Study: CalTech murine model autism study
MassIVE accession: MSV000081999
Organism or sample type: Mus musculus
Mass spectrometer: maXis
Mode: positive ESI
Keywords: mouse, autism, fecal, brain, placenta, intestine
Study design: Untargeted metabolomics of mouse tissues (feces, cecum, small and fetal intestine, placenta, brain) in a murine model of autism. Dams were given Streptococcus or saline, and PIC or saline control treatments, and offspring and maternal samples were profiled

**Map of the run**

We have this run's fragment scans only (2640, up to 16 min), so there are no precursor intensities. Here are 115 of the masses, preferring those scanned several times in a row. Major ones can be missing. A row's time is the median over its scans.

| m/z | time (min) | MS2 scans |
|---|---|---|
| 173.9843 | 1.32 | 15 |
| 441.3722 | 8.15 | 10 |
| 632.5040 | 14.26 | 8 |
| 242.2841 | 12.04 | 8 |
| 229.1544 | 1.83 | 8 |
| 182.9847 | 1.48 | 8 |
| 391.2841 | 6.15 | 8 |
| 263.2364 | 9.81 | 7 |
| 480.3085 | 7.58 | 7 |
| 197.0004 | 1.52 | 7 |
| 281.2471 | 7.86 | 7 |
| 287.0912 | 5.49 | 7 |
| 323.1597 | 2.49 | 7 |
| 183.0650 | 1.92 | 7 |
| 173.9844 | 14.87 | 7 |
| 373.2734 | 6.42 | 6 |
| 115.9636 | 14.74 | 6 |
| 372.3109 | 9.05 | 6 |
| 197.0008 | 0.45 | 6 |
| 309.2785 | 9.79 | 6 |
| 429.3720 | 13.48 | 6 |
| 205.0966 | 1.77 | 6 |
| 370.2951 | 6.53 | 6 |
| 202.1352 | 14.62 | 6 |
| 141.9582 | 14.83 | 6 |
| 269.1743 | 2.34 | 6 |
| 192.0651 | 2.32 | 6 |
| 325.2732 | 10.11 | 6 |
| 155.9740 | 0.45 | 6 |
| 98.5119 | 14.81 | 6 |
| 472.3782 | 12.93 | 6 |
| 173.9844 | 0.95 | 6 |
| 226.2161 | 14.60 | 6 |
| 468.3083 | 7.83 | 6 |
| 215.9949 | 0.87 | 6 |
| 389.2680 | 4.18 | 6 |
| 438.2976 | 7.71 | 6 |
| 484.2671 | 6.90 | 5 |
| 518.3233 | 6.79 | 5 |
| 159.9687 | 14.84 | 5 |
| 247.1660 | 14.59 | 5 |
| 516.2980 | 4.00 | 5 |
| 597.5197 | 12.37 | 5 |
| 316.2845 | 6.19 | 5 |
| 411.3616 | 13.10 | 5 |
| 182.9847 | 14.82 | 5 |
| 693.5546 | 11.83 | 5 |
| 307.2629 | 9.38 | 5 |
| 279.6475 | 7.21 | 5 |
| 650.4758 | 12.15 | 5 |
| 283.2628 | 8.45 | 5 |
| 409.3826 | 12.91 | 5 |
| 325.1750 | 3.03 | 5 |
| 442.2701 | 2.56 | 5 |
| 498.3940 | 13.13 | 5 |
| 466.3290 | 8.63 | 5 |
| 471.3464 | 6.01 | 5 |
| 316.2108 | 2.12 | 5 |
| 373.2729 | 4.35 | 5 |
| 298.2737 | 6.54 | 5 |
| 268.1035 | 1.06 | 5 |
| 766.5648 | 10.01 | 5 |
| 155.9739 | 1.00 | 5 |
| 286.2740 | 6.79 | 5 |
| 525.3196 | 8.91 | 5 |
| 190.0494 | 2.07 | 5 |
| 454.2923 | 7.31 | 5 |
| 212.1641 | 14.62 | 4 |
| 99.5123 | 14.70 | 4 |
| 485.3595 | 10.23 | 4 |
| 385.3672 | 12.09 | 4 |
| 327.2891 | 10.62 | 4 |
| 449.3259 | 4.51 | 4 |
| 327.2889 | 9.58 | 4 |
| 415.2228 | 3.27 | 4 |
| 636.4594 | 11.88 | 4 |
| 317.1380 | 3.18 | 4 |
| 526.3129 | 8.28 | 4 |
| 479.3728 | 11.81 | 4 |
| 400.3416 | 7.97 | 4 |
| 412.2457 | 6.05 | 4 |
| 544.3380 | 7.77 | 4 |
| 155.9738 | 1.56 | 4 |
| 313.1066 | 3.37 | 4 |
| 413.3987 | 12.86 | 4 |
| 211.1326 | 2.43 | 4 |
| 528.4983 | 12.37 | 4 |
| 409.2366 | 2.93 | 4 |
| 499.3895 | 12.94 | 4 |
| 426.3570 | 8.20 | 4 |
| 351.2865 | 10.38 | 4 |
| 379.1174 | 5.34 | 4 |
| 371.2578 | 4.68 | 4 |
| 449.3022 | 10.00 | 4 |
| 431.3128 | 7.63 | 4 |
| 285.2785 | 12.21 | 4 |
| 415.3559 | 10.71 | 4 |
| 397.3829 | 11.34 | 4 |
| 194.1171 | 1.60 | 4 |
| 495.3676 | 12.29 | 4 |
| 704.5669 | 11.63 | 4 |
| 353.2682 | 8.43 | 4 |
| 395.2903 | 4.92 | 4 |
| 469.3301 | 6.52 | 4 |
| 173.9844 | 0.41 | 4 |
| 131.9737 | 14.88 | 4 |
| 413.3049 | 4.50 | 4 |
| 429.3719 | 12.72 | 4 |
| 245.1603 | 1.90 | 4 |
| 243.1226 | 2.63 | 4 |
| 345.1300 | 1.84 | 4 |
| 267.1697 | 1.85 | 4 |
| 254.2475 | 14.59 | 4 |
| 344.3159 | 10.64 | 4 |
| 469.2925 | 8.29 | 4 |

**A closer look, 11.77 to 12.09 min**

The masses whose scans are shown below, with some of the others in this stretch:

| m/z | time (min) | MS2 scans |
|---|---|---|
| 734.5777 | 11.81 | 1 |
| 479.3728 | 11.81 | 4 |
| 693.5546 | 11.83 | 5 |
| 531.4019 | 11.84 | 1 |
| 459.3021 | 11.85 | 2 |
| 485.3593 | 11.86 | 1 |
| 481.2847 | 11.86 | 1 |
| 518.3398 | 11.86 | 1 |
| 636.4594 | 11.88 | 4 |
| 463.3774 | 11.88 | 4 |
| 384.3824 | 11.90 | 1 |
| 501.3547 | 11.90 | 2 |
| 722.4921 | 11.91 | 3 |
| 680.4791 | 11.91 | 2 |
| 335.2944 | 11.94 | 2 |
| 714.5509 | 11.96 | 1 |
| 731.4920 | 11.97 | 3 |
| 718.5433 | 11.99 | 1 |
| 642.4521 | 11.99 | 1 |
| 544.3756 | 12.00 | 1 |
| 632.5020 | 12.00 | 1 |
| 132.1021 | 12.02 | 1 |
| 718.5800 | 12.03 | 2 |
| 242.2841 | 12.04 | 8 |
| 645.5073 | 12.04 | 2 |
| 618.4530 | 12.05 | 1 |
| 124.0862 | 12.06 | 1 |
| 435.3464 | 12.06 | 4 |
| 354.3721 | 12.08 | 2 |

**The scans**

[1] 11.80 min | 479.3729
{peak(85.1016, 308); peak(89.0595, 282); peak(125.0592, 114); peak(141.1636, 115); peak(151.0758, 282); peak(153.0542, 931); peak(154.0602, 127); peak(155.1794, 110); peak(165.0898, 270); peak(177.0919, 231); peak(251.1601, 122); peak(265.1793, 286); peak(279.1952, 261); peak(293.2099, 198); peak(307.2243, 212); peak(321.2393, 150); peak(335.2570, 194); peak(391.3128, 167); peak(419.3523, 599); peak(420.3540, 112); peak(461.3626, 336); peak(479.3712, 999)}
Likely formula C29H50O5 ([M+H]+, ion C29H51O5+). Confidence 0.93.
Peak formulas, by exact mass: 85.1016 C6H13+ | 125.0592 C7H9O2+ | 141.1636 C10H21+ | 153.0542 C8H9O3+ | 155.1794 C11H23+ | 165.0898 C10H13O2+ | 265.1793 C16H25O3+ | 279.1952 C17H27O3+ | 293.2099 C18H29O3+ | 335.2570 C21H35O3+ | 461.3626 C29H49O4+ loss of H2O | 479.3712 C29H51O5+ precursor

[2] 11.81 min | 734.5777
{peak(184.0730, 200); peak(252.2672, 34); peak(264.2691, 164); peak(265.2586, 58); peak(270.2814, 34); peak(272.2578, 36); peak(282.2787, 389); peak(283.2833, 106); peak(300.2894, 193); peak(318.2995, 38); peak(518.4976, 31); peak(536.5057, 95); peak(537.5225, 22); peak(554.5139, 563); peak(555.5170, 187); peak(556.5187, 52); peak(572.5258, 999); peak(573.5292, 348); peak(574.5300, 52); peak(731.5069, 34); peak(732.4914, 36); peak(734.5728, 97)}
Composition C40H80NO10+; not identified further. Confidence 1.00.
Peak formulas, by exact mass: 282.2787 C18H36NO+ | 300.2894 C18H38NO2+ | 554.5139 C34H68NO4+ | 734.5728 C40H80NO10+ precursor

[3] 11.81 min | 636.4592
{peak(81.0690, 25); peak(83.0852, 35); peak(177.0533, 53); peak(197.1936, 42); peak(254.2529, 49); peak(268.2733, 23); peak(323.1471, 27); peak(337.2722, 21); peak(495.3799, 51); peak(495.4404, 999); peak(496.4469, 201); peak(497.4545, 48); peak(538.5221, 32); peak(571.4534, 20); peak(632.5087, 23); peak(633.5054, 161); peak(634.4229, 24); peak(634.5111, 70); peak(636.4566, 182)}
Lipid: PE 28:0 (C33H66NO8P, [M+H]+). Only the total of carbons and double bonds is known.
Peak formulas, by exact mass: 177.0533 C10H9O3+ | 495.3799 C26H56O6P+ | 495.4404 C31H59O4+ | 497.4545 C31H61O4+ | 636.4566 C33H67NO8P+ precursor

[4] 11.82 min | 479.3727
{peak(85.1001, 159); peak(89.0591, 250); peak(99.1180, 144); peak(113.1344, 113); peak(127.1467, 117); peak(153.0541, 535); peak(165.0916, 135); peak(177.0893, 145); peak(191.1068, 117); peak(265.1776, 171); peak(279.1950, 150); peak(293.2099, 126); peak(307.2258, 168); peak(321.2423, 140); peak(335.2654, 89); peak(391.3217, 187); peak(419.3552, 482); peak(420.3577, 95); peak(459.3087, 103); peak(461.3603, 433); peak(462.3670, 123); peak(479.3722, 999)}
Likely formula C29H50O5 ([M+H]+, ion C29H51O5+). Confidence 0.90.
Peak formulas, by exact mass: 85.1001 C6H13+ | 127.1467 C9H19+ | 153.0541 C8H9O3+ | 191.1068 C12H15O2+ | 279.1950 C17H27O3+ | 293.2099 C18H29O3+ | 307.2258 C19H31O3+ | 321.2423 C20H33O3+ | 461.3603 C29H49O4+ loss of H2O | 462.3670 C29H50O4+• | 479.3722 C29H51O5+ precursor

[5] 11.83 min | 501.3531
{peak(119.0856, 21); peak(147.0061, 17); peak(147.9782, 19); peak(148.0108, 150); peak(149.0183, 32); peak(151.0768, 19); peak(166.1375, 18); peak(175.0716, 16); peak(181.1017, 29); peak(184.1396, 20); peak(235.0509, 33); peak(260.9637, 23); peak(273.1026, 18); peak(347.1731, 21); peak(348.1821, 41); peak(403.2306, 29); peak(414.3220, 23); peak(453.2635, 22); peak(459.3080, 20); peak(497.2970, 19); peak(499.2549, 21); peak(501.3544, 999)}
Composition C29H50NaO5+; not identified further. Another ion of the same compound would help confirm this.

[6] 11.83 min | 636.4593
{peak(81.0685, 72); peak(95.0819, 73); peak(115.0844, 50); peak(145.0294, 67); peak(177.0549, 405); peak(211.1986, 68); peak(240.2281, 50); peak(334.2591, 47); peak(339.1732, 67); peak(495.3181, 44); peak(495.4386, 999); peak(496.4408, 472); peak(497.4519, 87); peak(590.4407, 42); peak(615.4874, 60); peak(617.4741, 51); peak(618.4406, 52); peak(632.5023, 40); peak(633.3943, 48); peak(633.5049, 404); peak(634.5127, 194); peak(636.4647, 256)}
PE 28:0, C33H66NO8P, [M+H]+; phosphatidylethanolamine by its class-specific fragments.
Peak formulas, by exact mass: 177.0549 C10H9O3+ | 495.4386 C31H59O4+ | 636.4647 C33H67NO8P+ precursor

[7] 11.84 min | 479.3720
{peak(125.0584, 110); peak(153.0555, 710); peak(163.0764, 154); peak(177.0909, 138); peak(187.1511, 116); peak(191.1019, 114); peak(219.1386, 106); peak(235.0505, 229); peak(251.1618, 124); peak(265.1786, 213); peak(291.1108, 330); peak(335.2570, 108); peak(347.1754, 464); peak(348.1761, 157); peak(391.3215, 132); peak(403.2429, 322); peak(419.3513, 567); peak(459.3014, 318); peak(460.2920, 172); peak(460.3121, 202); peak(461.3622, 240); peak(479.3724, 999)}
Ion formula probably C29H51O5+. A better scan would help confirm this.

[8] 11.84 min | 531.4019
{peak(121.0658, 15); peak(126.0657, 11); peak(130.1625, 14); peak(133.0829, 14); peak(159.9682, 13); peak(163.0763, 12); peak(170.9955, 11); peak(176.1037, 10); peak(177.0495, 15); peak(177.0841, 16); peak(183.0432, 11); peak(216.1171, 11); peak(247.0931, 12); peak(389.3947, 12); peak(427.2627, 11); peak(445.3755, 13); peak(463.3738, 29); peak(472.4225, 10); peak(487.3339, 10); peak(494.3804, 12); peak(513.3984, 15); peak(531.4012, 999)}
Ion formula probably C31H56NaO5+. Another ion of the same compound would help confirm this.

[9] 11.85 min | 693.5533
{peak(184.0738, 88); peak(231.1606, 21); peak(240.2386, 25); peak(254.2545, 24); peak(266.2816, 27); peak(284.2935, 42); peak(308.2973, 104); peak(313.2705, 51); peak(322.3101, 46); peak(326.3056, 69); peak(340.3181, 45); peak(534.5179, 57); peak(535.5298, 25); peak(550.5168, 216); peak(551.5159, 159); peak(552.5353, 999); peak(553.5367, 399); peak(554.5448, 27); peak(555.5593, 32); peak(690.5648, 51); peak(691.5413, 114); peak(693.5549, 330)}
Composition C37H78N2O7P+; not identified further. Confidence 0.98.
Peak formulas, by exact mass: 284.2935 C18H38NO+ | 322.3101 C21H40NO+ | 550.5168 C35H68NO3+ | 693.5549 C37H78N2O7P+ precursor

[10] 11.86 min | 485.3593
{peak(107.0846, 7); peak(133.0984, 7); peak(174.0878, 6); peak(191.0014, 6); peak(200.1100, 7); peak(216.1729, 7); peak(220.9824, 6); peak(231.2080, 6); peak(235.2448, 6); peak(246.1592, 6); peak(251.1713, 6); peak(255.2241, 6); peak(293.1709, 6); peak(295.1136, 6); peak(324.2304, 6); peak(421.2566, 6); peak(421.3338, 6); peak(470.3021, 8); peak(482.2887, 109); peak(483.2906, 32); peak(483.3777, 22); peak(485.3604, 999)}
Composition C29H50NaO4+; not identified further. Another ion of the same compound would help confirm this.

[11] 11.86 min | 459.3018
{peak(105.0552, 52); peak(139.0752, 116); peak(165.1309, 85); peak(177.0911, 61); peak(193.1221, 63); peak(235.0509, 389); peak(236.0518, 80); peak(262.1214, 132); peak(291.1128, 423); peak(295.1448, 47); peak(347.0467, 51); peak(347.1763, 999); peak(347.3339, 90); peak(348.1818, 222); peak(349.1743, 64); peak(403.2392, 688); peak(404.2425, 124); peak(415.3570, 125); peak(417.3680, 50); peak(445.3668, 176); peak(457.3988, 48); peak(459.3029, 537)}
Likely formula C28H43O3P ([M+H]+, ion C28H44O3P+). Confidence 0.85. Likely class: Benzene and substituted derivatives. A better scan would help confirm this.
Peak formulas, by exact mass: 235.0509 C12H12O3P+ | 291.1128 C16H20O3P+ | 295.1448 C16H24O3P+ | 347.1763 C20H28O3P+ | 403.2392 C24H36O3P+ loss of C4H8 | 459.3029 C28H44O3P+ precursor
Ranked candidates for C28H43O3P [M+H]+: bis(2,4-ditert-butylphenyl) hydrogen phosphite, CC(C)(C)c1ccc(OP(O)Oc2ccc(C(C)(C)C)cc2C(C)(C)C)c(C(C)(C)C)c1: 0.44 | bis(3,5-ditert-butylphenyl) hydrogen phosphite, CC(C)(C)c1cc(OP(O)Oc2cc(C(C)(C)C)cc(C(C)(C)C)c2)cc(C(C)(C)C)c1: 0.03 | bis(3,4-ditert-butylphenyl) hydrogen phosphite, CC(C)(C)c1ccc(OP(O)Oc2ccc(C(C)(C)C)c(C(C)(C)C)c2)cc1C(C)(C)C: 0.03 | other: 0.50

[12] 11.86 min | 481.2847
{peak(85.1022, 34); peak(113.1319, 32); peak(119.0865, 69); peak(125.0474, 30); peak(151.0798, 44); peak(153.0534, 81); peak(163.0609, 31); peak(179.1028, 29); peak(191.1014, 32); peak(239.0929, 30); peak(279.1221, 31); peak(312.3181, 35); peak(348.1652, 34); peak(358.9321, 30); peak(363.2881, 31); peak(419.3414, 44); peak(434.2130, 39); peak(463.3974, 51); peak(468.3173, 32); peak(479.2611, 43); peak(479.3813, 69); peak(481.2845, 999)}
Appears at about the same time as scan 11, and the two masses fit one molecule, C28H43O3P, as [M+H]+ there and [M+Na]+ here. That would make the ion C28H43NaO3P+.

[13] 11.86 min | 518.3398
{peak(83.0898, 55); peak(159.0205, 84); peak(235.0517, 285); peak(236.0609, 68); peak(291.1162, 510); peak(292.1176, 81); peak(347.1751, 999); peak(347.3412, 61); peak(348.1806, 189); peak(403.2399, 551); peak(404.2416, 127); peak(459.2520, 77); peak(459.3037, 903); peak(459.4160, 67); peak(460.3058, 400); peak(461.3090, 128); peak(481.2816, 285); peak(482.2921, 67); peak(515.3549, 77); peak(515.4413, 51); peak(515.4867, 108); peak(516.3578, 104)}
Ion formula probably C30H49NO4P+.

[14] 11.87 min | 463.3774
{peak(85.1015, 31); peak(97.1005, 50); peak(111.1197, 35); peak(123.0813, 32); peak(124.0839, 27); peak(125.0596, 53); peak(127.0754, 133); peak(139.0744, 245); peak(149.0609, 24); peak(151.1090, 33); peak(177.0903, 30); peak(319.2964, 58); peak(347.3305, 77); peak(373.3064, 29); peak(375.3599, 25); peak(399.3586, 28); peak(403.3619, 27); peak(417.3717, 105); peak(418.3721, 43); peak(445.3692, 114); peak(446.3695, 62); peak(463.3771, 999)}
Composition C29H51O4+; not identified further. Confidence 0.95.
Peak formulas, by exact mass: 85.1015 C6H13+ | 97.1005 C7H13+ | 125.0596 C7H9O2+ | 127.0754 C7H11O2+ | 139.0744 C8H11O2+ | 177.0903 C11H13O2+ | 347.3305 C24H43O+ | 375.3599 C26H47O+ loss of C3H4O3 | 417.3717 C28H49O2+ loss of CH2O2 | 463.3771 C29H51O4+ precursor

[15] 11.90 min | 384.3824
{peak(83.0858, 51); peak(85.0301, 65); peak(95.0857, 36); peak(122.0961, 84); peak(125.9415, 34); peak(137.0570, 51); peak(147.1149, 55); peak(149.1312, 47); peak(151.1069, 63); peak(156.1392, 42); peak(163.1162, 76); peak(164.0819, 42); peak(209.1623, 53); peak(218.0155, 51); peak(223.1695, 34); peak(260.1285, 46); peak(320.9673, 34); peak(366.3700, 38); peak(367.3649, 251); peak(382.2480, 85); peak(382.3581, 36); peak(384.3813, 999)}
Ion formula probably C24H50NO2+.

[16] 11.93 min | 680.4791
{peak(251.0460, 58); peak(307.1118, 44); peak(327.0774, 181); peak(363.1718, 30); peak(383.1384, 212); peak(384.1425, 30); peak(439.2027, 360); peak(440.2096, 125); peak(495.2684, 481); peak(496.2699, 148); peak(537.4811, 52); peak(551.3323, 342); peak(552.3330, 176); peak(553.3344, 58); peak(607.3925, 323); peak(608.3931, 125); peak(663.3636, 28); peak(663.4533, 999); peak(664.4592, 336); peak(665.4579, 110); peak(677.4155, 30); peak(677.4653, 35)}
[M+NH4]+ of C42H63O4P; best candidate, uncertain: Tris(2,4-di-tert-butylphenyl)phosphate, CC(C)(C)c1ccc(OP(=O)(Oc2ccc(C(C)(C)C)cc2C(C)(C)C)Oc2ccc(C(C)(C)C)cc2C(C)(C)C)c(C(C)(C)C)c1. Confidence 0.52.
Peak formulas, by exact mass: 251.0460 C12H12O4P+ | 327.0774 C18H16O4P+ | 383.1384 C22H24O4P+ | 439.2027 C26H32O4P+ | 440.2096 C26H33O4P+• | 552.3330 C34H49O4P+• | 663.4533 C42H64O4P+ loss of NH3
Ranked candidates for C42H63O4P [M+NH4]+: Tris(2,4-di-tert-butylphenyl)phosphate, CC(C)(C)c1ccc(OP(=O)(Oc2ccc(C(C)(C)C)cc2C(C)(C)C)Oc2ccc(C(C)(C)C)cc2C(C)(C)C)c(C(C)(C)C)c1: 0.52 | other: 0.48

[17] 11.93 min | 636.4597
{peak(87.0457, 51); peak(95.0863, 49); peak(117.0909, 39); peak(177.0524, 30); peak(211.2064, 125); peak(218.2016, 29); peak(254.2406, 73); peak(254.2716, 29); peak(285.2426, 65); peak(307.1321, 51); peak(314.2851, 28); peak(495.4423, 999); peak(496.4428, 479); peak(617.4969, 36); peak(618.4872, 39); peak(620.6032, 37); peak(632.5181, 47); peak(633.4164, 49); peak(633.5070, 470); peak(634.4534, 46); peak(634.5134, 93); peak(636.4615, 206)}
phosphatidylethanolamine; PE 28:0; C33H66NO8P; [M+H]+.

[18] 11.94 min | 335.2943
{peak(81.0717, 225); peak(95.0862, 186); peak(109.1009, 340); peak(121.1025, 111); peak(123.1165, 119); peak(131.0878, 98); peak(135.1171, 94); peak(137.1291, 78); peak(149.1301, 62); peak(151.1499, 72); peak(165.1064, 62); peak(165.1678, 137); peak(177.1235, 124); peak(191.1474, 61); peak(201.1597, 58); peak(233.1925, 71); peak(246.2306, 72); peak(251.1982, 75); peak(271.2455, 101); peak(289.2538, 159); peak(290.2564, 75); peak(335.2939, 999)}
A weak lead: FA 20:3 ethyl ester, C22H38O2, [M+H]+.

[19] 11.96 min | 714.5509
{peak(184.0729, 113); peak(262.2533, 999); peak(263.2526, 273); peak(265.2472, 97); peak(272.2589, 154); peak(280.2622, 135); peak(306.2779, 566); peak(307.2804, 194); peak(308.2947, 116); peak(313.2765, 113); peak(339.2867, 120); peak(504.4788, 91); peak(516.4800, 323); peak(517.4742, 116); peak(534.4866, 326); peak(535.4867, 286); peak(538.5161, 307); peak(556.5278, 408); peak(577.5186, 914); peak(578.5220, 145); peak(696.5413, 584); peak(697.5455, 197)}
Composition C40H76NO9+; not identified further. Confidence 0.98.
Peak formulas, by exact mass: 280.2622 C18H34NO+ | 306.2779 C20H36NO+ | 308.2947 C20H38NO+ | 517.4742 C38H61+ | 534.4866 C34H64NO3+ | 535.4867 C38H63O+ | 538.5161 C34H68NO3+ | 556.5278 C34H70NO4+ | 577.5186 C37H69O4+

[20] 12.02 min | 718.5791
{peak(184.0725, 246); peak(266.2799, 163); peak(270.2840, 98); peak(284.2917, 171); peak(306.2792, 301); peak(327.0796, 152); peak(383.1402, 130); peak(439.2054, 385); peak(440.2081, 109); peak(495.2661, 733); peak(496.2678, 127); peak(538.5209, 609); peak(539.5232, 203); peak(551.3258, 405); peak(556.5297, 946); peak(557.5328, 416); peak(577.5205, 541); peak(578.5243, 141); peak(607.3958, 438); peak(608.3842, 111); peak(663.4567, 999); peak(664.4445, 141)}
Ion formula probably C40H80NO9+.

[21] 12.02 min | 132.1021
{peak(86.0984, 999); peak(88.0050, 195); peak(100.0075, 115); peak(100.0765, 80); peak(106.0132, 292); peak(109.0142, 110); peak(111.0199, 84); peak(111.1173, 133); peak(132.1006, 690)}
Composition C6H14NO2+; not identified further. A better scan would help confirm this.

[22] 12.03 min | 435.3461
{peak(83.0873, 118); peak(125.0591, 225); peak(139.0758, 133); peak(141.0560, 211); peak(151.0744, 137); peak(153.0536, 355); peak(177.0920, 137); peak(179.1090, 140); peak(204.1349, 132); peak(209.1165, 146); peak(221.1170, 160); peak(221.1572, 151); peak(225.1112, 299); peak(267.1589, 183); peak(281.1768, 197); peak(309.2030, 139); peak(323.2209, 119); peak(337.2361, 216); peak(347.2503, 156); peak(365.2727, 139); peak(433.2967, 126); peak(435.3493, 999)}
Small ions: 125.0591 C7H9O2+.

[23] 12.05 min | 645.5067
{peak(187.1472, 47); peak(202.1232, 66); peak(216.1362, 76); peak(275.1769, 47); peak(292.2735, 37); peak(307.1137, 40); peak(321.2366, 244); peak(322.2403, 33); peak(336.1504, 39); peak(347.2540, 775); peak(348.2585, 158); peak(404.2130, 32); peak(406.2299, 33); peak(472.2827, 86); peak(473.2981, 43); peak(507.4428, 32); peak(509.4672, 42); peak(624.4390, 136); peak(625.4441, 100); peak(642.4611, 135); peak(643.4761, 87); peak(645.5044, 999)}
Ion formula probably C38H70NaO6+.

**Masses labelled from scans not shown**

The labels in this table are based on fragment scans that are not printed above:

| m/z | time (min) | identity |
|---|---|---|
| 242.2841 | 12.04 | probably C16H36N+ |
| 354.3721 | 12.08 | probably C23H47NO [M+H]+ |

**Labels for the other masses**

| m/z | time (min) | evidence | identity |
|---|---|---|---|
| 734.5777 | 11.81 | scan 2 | C40H80NO10+ |
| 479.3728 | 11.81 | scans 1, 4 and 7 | probably C29H50O5 [M+H]+ |
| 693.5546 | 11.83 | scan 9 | C37H78N2O7P+ |
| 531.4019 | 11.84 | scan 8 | tentatively C31H56NaO5+ |
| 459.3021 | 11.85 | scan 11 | probably C28H43O3P [M+H]+ |
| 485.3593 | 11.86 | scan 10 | probably C29H50NaO4+ |
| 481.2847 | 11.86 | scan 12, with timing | probably [M+Na]+ of the molecule that gives 459.3021 (C28H43O3P) |
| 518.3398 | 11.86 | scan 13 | tentatively C30H49NO4P+ |
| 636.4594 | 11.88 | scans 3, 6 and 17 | PE 28:0, C33H66NO8P [M+H]+ |
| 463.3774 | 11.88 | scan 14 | C29H51O4+ |
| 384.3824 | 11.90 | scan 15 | tentatively C24H50NO2+ |
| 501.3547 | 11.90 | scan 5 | probably C29H50NaO5+ |
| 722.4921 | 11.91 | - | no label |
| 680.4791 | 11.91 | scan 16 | tentatively Tris(2,4-di-tert-butylphenyl)phosphate, C42H63O4P [M+NH4]+, usually a lab contaminant |
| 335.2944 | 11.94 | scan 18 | tentatively FA 20:3 ethyl ester, C22H38O2 [M+H]+ |
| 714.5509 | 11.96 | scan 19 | C40H76NO9+ |
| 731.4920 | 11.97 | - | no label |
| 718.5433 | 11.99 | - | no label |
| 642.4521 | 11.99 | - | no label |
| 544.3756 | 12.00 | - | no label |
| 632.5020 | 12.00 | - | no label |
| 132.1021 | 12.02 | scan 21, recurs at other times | probably C6H14NO2+ (perhaps background, or a peak's tail) |
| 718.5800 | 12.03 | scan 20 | tentatively C40H80NO9+ |
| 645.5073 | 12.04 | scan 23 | tentatively C38H70NaO6+ |
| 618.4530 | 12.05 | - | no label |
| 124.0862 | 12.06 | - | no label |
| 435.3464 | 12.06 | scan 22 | no label |

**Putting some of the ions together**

- At 11.85 min, 2 masses probably come from one molecule, C28H43O3P: 459.3021 [M+H]+ and 481.2847 [M+Na]+.